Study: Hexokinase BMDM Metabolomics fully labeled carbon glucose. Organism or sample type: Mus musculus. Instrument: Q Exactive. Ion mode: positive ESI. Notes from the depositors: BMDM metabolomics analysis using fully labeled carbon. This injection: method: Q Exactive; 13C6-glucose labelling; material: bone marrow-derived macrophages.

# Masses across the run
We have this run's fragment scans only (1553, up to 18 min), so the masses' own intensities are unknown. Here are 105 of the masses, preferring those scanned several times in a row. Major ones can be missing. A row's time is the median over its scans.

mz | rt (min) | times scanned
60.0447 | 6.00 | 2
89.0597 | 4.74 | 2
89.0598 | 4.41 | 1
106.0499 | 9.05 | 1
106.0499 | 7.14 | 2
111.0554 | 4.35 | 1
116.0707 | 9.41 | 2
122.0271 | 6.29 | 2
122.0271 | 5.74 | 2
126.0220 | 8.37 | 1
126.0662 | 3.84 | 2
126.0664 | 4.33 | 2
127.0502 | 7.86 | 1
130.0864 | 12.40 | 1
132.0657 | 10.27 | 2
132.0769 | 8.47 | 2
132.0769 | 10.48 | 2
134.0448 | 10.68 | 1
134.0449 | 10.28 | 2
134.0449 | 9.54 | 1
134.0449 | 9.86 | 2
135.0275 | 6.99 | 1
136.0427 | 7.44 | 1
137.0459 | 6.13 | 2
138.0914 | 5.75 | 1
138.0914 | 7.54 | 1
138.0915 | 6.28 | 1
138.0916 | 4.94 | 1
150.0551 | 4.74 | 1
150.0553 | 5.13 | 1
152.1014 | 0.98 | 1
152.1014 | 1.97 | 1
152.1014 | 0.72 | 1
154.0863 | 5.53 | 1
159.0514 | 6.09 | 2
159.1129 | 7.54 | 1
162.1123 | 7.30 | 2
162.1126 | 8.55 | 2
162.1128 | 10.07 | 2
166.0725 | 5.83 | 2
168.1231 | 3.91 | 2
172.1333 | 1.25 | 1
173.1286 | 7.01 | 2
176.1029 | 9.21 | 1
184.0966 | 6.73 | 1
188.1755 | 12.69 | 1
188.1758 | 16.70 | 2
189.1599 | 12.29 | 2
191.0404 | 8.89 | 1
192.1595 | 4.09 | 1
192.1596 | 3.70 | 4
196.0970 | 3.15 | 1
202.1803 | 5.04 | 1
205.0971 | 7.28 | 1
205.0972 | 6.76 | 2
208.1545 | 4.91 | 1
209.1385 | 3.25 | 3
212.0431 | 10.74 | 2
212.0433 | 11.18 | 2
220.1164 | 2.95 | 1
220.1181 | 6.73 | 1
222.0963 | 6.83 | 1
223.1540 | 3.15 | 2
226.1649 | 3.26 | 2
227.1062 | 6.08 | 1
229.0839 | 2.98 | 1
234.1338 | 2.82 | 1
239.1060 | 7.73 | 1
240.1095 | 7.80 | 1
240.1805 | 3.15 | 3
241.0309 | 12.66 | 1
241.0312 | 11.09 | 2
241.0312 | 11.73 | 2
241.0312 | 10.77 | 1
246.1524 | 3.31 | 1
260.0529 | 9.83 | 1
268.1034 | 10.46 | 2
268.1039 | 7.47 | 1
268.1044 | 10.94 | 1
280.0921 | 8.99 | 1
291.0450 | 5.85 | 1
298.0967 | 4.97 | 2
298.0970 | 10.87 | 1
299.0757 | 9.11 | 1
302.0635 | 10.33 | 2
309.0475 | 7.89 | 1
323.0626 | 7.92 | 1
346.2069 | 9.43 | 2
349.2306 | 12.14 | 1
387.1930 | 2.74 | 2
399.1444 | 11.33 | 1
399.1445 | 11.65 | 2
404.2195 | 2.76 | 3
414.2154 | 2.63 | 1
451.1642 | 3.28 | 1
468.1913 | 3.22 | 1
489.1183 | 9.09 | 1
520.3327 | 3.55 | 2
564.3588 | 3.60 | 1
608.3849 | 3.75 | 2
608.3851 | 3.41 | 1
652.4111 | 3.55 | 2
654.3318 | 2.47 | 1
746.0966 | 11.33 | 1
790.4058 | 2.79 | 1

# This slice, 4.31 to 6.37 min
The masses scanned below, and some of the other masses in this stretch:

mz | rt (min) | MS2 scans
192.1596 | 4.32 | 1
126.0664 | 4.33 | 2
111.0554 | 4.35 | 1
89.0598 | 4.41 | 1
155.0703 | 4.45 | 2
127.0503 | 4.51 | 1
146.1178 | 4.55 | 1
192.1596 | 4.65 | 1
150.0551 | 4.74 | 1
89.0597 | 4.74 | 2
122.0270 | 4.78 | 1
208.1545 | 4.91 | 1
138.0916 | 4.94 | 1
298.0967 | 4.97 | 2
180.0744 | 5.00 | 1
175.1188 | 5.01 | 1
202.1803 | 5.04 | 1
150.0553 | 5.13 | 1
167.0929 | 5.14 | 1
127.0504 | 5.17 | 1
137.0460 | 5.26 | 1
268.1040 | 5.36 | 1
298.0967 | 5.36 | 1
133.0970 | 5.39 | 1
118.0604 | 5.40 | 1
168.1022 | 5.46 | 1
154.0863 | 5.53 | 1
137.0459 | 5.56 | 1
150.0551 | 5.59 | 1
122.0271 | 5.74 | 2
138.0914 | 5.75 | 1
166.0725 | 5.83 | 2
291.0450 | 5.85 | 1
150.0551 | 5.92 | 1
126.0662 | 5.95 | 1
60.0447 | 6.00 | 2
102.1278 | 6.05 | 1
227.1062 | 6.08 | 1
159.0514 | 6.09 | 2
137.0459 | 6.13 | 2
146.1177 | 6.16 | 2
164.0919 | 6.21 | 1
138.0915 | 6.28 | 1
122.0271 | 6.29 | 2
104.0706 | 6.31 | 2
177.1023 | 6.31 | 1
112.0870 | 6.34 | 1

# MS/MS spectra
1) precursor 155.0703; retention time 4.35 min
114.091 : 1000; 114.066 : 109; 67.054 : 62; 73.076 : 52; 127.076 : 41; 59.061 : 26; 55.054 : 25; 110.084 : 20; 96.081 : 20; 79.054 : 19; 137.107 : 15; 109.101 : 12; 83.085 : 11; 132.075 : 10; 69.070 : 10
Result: Ion formula probably C8H11O3+. The call may need more than this one scan. Some main peaks are unassigned, so the spectrum may be mixed.

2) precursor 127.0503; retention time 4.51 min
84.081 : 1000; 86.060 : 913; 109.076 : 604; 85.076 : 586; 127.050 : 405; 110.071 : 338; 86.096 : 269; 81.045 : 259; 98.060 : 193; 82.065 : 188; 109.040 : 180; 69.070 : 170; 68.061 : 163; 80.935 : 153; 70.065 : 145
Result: Ion formula probably C5H7N2O2+. The call may need more than this one scan.

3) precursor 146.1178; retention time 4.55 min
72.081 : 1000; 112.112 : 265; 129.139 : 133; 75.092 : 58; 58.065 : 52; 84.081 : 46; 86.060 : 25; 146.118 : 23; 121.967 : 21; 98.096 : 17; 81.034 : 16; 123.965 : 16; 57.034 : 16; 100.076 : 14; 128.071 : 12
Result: Composition C7H16NO2+; not identified further.
Fragment ions:
- 146.118 C7H16NO2+ (precursor)
- 84.081 C5H10N+ (C2H6O2 lost)
- 72.081 C4H10N+ (C3H6O2 lost)
- 58.065 C3H8N+ (C4H8O2 lost)

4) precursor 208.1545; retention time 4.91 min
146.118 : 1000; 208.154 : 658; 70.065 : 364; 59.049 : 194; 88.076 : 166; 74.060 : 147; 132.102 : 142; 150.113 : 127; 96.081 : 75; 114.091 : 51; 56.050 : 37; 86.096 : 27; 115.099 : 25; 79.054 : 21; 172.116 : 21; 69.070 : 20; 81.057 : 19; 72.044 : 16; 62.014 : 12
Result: Composition C9H22NO4+; not identified further.
Fragment ions:
- 208.154 C9H22NO4+ (precursor)
- 150.113 C6H16NO3+ (C3H6O lost)
- 146.118 C7H16NO2+ (C2H6O2 lost)
- 132.102 C6H14NO2+ (C3H8O2 lost)
- 114.091 C6H12NO+
- 96.081 C6H10N+
- 88.076 C4H10NO+
- 74.060 C3H8NO+
- 70.065 C4H8N+
- 59.049 C3H7O+

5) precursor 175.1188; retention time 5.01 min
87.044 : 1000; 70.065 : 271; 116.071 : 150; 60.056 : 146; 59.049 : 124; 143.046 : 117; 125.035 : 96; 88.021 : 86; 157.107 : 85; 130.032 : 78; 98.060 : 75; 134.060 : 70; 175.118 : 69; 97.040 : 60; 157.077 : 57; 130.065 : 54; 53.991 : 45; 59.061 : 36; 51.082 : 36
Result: Likely formula C6H14N4O2 ([M+H]+, ion C6H15N4O2+).
Ranked candidates for C6H14N4O2 [M+H]+:
- 0.23 Arginine, NC(N)=NCCCC(N)C(=O)O
- 0.77 not listed
Fragment ions:
- 175.118 C6H15N4O2+ (precursor)
- 116.071 C5H10NO2+ (CH5N3 lost)
- 98.060 C5H8NO+ (CH7N3O lost)
- 97.040 C4H5N2O+
- 87.044 C4H7O2+ (C2H8N4 lost)
- 70.065 C4H8N+
- 59.049 C3H7O+

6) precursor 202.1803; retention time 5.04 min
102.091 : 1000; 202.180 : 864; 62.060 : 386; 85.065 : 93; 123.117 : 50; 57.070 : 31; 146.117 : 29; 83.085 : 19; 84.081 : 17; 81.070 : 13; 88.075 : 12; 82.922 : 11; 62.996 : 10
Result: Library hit: 4-Hydroxy-1-(2-hydroxyethyl)-2,2,6,6-tetramethylpiperidine; C11H23NO2; [M+H]+; CC1(C)CC(O)CC(C)(C)N1CCO.
Fragment ions:
- 202.180 C11H24NO2+ (precursor)
- 146.117 C7H16NO2+ (C4H8 lost)
- 123.117 C9H15+
- 102.091 C5H12NO+
- 88.075 C4H10NO+
- 85.065 C5H9O+
- 84.081 C5H10N+ tetrahydropyridinium (piperidine type)
- 83.085 C6H11+
- 81.070 C6H9+
- 62.060 C2H8NO+

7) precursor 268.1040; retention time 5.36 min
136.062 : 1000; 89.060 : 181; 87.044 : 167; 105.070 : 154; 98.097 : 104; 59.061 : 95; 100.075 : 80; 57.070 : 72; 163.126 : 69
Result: Likely formula C10H13N5O4 ([M+H]+, ion C10H14N5O4+).
Fragment ions:
- 136.062 C5H6N5+
- 98.097 C6H12N+
- 89.060 C4H9O2+
- 87.044 C4H7O2+
- 59.061 C2H7N2+
- 57.070 C4H9+

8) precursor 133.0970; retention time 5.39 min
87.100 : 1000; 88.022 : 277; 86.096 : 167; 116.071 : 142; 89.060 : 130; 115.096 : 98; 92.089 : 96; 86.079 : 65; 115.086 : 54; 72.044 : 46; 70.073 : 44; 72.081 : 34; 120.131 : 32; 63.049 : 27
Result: Likely formula C5H12N2O2 ([M+H]+, ion C5H13N2O2+). Some main peaks are unassigned, so the spectrum may be mixed.

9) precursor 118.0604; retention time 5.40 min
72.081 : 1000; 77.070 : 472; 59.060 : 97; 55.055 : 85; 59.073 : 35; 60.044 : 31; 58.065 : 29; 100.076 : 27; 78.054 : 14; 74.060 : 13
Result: No formula scored well. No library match.

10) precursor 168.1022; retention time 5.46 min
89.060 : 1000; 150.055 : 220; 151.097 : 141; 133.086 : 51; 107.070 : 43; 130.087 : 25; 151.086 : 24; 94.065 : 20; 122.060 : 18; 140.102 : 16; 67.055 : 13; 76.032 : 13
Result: Composition C9H14NO2+; not identified further.

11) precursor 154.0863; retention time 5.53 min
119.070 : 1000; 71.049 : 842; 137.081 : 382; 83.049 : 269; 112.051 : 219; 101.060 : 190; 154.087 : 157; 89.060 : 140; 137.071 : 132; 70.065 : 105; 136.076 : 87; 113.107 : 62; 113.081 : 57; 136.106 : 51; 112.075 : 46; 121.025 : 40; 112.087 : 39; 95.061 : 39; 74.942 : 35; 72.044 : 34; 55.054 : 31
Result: Composition C8H12NO2+; not identified further.

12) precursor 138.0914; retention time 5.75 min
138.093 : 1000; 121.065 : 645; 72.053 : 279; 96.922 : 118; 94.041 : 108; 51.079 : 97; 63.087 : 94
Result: Composition C8H12NO+; not identified further.
Fragment ions:
- 138.093 C8H12NO+ (precursor)
- 121.065 C8H9O+ (NH3 lost)
- 94.041 C6H6O+•

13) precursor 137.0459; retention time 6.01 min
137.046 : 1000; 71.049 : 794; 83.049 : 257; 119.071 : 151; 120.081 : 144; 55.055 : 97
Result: Ion formula probably C5H5N4O+. The call may need more than this one scan.

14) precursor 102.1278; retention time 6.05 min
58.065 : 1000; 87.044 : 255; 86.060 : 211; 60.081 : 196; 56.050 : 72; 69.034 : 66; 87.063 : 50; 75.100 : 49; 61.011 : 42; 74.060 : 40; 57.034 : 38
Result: Composition C6H16N+; not identified further.
Fragment ions:
- 60.081 C3H10N+ (C3H6 lost)
- 58.065 C3H8N+ (C3H8 lost)

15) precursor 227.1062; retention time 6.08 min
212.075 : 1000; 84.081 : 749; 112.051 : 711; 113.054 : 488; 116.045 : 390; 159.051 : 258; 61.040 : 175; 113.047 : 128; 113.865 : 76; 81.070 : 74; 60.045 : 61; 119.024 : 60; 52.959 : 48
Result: By mass alone: 84.081 C5H10N+, 81.070 C6H9+, 60.045 C2H6NO+. No formula scored well. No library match.

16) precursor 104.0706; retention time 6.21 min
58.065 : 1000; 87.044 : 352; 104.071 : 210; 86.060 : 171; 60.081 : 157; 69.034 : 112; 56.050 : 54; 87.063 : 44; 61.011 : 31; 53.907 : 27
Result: Composition C4H10NO2+; not identified further.
Fragment ions:
- 104.071 C4H10NO2+ (precursor)
- 87.044 C4H7O2+ (NH3 lost)
- 86.060 C4H8NO+ (H2O lost)
- 69.034 C4H5O+ (H2O + NH3 lost)
- 60.081 C3H10N+ (CO2 lost)
- 58.065 C3H8N+ (CH2O2 lost)
- 56.050 C3H6N+ (CH4O2 lost)

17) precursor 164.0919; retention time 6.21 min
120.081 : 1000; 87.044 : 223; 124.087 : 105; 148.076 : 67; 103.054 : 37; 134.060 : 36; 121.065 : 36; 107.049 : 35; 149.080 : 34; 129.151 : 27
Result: By mass alone: 87.044 C4H7O2+. No formula scored well. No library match.

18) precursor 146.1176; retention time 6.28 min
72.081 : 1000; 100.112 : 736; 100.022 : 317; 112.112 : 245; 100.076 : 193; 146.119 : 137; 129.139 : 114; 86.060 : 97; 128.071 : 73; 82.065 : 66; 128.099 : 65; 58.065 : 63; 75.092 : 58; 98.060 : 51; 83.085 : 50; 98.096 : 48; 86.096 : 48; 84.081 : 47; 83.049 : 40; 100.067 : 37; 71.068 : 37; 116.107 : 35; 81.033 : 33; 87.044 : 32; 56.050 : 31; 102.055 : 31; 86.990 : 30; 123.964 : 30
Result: Composition C7H16NO2+; not identified further.
Fragment ions:
- 146.119 C7H16NO2+ (precursor)
- 100.112 C6H14N+ (CH2O2 lost)
- 100.076 C5H10NO+ (C2H6O lost)
- 98.096 C6H12N+ (CH4O2 lost)
- 98.060 C5H8NO+
- 86.096 C5H12N+ (C2H4O2 lost)
- 86.060 C4H8NO+ (C3H8O lost)
- 84.081 C5H10N+ (C2H6O2 lost)
- 83.085 C6H11+ (CH5NO2 lost)
- 82.065 C5H8N+
- 72.081 C4H10N+ (C3H6O2 lost)
- 58.065 C3H8N+ (C4H8O2 lost)

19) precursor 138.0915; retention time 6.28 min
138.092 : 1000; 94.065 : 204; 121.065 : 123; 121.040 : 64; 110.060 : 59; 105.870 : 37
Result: Likely formula C8H11NO ([M+H]+, ion C8H12NO+).
Ranked candidates for C8H11NO [M+H]+:
- 0.27 Tyramine, NCCc1ccc(O)cc1
- 0.73 not listed
Fragment ions:
- 138.092 C8H12NO+ (precursor)
- 121.065 C8H9O+ (NH3 lost)
- 110.060 C6H8NO+ (C2H4 lost)
- 94.065 C6H8N+ (C2H4O lost)

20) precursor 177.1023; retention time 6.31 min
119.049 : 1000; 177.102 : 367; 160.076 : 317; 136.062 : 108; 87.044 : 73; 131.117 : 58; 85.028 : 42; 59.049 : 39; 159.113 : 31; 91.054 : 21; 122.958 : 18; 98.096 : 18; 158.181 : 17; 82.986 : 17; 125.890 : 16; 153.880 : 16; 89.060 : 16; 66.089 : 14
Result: Composition C10H13N2O+; not identified further.
Fragment ions:
- 177.102 C10H13N2O+ (precursor)
- 160.076 C10H10NO+ (NH3 lost)
- 119.049 C8H7O+ (C2H6N2 lost)

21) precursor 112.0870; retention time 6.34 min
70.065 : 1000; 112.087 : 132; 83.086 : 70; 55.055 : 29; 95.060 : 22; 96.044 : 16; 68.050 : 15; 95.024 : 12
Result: Likely formula C5H9N3 ([M+H]+, ion C5H10N3+).
Ranked candidates for C5H9N3 [M+H]+:
- 0.23 2,5-dihydropyrrole-1-carboximidamide, N=C(N)N1CC=CC1
- 0.13 5-imino-3,4-dihydro-2H-pyridin-6-amine, N=C1CCCN=C1N
- 0.07 6-methyl-4,5-dihydropyrimidin-2-amine, CC1=NC(N)=NCC1
- 0.57 not listed
Fragment ions:
- 112.087 C5H10N3+ (precursor)
- 70.065 C4H8N+ (CH2N2 lost)

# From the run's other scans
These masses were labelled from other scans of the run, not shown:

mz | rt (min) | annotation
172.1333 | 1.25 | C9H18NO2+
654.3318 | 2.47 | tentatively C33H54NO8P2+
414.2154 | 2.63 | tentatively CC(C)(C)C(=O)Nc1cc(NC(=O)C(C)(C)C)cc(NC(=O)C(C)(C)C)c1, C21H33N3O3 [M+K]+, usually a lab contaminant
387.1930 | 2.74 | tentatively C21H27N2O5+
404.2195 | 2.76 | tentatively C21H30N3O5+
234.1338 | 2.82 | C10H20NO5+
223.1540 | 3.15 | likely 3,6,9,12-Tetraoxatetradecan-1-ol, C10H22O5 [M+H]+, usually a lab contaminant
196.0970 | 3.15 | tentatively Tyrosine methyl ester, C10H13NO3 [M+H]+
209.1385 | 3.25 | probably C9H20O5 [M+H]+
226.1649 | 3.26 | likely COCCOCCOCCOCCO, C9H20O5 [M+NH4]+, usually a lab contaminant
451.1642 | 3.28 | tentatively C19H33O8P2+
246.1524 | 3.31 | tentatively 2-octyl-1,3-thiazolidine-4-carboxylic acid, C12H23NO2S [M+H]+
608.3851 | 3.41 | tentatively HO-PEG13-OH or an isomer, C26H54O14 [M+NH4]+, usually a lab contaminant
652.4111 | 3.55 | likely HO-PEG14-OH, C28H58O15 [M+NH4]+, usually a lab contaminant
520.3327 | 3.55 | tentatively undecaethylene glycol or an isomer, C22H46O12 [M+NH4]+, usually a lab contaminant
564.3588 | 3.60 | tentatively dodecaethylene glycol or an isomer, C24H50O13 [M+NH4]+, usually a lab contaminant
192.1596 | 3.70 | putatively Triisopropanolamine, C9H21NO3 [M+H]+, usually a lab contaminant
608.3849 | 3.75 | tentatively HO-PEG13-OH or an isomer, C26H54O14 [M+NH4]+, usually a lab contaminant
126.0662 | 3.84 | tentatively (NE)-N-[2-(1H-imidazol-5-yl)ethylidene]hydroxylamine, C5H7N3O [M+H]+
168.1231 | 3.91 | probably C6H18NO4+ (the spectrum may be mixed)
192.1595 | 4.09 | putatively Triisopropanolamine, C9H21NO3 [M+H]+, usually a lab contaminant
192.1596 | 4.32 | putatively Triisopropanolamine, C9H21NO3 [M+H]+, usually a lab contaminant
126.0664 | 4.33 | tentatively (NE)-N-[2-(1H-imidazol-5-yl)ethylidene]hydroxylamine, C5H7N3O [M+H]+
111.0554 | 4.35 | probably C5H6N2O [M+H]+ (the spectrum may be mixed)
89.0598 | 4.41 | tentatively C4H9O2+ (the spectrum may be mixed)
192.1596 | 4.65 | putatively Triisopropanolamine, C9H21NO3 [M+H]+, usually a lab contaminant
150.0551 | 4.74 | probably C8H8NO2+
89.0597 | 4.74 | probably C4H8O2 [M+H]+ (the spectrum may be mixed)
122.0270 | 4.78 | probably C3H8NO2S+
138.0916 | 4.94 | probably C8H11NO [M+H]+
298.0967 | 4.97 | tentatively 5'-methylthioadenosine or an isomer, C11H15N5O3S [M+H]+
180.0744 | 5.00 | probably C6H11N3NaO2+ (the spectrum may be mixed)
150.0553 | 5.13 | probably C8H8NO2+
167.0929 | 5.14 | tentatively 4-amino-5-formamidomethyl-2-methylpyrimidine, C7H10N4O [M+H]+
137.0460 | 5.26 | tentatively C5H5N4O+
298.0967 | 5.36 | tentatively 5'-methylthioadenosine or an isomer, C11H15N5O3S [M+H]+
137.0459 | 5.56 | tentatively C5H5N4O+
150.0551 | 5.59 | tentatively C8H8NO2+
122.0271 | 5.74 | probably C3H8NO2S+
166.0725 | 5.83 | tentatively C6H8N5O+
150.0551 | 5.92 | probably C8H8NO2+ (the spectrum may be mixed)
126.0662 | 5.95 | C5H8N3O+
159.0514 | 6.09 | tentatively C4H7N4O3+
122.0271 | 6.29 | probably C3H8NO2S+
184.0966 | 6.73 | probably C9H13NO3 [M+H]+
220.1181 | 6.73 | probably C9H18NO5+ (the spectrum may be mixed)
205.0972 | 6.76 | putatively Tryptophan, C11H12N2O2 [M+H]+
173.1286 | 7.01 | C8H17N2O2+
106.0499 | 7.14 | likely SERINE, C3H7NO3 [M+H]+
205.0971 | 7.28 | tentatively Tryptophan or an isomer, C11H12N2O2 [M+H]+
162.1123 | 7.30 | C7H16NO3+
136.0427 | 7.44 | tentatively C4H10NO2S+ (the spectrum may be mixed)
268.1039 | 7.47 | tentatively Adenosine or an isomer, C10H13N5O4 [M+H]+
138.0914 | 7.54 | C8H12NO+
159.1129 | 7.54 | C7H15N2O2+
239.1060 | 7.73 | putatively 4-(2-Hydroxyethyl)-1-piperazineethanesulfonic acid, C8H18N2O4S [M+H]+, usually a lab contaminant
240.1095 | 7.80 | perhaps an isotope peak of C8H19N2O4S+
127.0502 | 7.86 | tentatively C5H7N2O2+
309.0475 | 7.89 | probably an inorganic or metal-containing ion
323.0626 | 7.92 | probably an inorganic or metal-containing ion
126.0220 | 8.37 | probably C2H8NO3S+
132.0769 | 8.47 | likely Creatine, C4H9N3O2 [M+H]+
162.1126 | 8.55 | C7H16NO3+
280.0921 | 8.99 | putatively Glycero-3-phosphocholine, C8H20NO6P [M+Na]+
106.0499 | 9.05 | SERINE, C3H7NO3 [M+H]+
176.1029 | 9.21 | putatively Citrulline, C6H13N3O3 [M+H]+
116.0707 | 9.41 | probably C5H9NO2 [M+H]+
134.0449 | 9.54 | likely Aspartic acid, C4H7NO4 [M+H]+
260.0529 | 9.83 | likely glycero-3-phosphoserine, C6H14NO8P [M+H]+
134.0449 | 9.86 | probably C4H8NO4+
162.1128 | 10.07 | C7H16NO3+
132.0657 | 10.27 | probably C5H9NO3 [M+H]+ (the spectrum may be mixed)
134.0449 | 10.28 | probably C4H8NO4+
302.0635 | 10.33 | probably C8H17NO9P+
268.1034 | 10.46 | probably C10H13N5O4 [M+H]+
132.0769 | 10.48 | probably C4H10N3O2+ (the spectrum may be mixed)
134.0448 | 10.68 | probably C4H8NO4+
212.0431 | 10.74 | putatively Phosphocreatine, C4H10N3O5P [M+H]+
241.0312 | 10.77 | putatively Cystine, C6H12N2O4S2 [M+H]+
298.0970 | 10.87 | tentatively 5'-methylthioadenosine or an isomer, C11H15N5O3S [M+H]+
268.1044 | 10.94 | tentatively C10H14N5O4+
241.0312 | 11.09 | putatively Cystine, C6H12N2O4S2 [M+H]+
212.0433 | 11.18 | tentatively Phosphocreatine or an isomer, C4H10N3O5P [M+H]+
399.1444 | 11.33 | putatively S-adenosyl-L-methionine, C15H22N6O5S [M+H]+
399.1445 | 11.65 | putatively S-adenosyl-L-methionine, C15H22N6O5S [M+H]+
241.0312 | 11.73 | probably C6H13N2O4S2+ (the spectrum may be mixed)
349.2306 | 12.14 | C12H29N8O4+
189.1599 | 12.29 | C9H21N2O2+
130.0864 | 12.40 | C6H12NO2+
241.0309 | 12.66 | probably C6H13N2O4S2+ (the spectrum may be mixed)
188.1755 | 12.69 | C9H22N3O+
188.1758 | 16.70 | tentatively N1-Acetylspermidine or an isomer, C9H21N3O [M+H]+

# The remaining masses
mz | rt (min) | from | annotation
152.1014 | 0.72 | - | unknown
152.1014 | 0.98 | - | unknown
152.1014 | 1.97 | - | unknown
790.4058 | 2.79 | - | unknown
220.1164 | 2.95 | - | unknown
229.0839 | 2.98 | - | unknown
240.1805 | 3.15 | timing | probably [M+NH4]+ of the molecule that gives 223.1540 (likely 3,6,9,12-Tetraoxatetradecan-1-ol), usually a lab contaminant
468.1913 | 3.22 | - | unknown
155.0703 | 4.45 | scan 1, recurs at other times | tentatively C8H11O3+ (the spectrum may be mixed) (perhaps background, or a peak's tail)
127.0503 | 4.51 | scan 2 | tentatively C5H7N2O2+
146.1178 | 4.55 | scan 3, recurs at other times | C7H16NO2+ (perhaps background, or a peak's tail)
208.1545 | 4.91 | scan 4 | C9H22NO4+
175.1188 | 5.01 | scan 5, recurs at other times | probably C6H14N4O2 [M+H]+ (perhaps background, or a peak's tail)
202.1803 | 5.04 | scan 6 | putatively 4-Hydroxy-1-(2-hydroxyethyl)-2,2,6,6-tetramethylpiperidine, C11H23NO2 [M+H]+, usually a lab contaminant
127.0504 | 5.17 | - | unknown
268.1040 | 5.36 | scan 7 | probably C10H13N5O4 [M+H]+
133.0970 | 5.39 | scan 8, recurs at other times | probably C5H12N2O2 [M+H]+ (the spectrum may be mixed) (perhaps background, or a peak's tail)
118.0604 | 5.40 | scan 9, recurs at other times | unknown (perhaps background, or a peak's tail)
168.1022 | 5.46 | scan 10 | C9H14NO2+
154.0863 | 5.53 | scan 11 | probably C8H12NO2+
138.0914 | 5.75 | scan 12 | C8H12NO+
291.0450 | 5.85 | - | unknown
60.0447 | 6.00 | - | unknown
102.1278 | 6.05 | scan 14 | C6H16N+
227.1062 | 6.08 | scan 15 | unknown
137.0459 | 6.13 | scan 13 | tentatively C5H5N4O+
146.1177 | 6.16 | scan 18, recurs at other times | C7H16NO2+ (perhaps background, or a peak's tail)
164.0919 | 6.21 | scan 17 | unknown
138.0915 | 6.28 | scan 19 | probably C8H11NO [M+H]+
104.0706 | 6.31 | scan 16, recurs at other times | C4H10NO2+ (perhaps background, or a peak's tail)
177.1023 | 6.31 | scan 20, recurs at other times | C10H13N2O+ (perhaps background, or a peak's tail)
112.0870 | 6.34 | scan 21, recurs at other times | probably C5H9N3 [M+H]+ (perhaps background, or a peak's tail)
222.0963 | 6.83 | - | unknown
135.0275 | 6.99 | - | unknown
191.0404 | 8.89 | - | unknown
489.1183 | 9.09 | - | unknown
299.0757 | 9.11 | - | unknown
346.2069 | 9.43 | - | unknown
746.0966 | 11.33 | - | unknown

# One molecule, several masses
- At 3.15 min, 2 masses probably come from one molecule, likely 3,6,9,12-Tetraoxatetradecan-1-ol (C10H22O5), usually a lab contaminant: 223.1540 [M+H]+ and 240.1805 [M+NH4]+.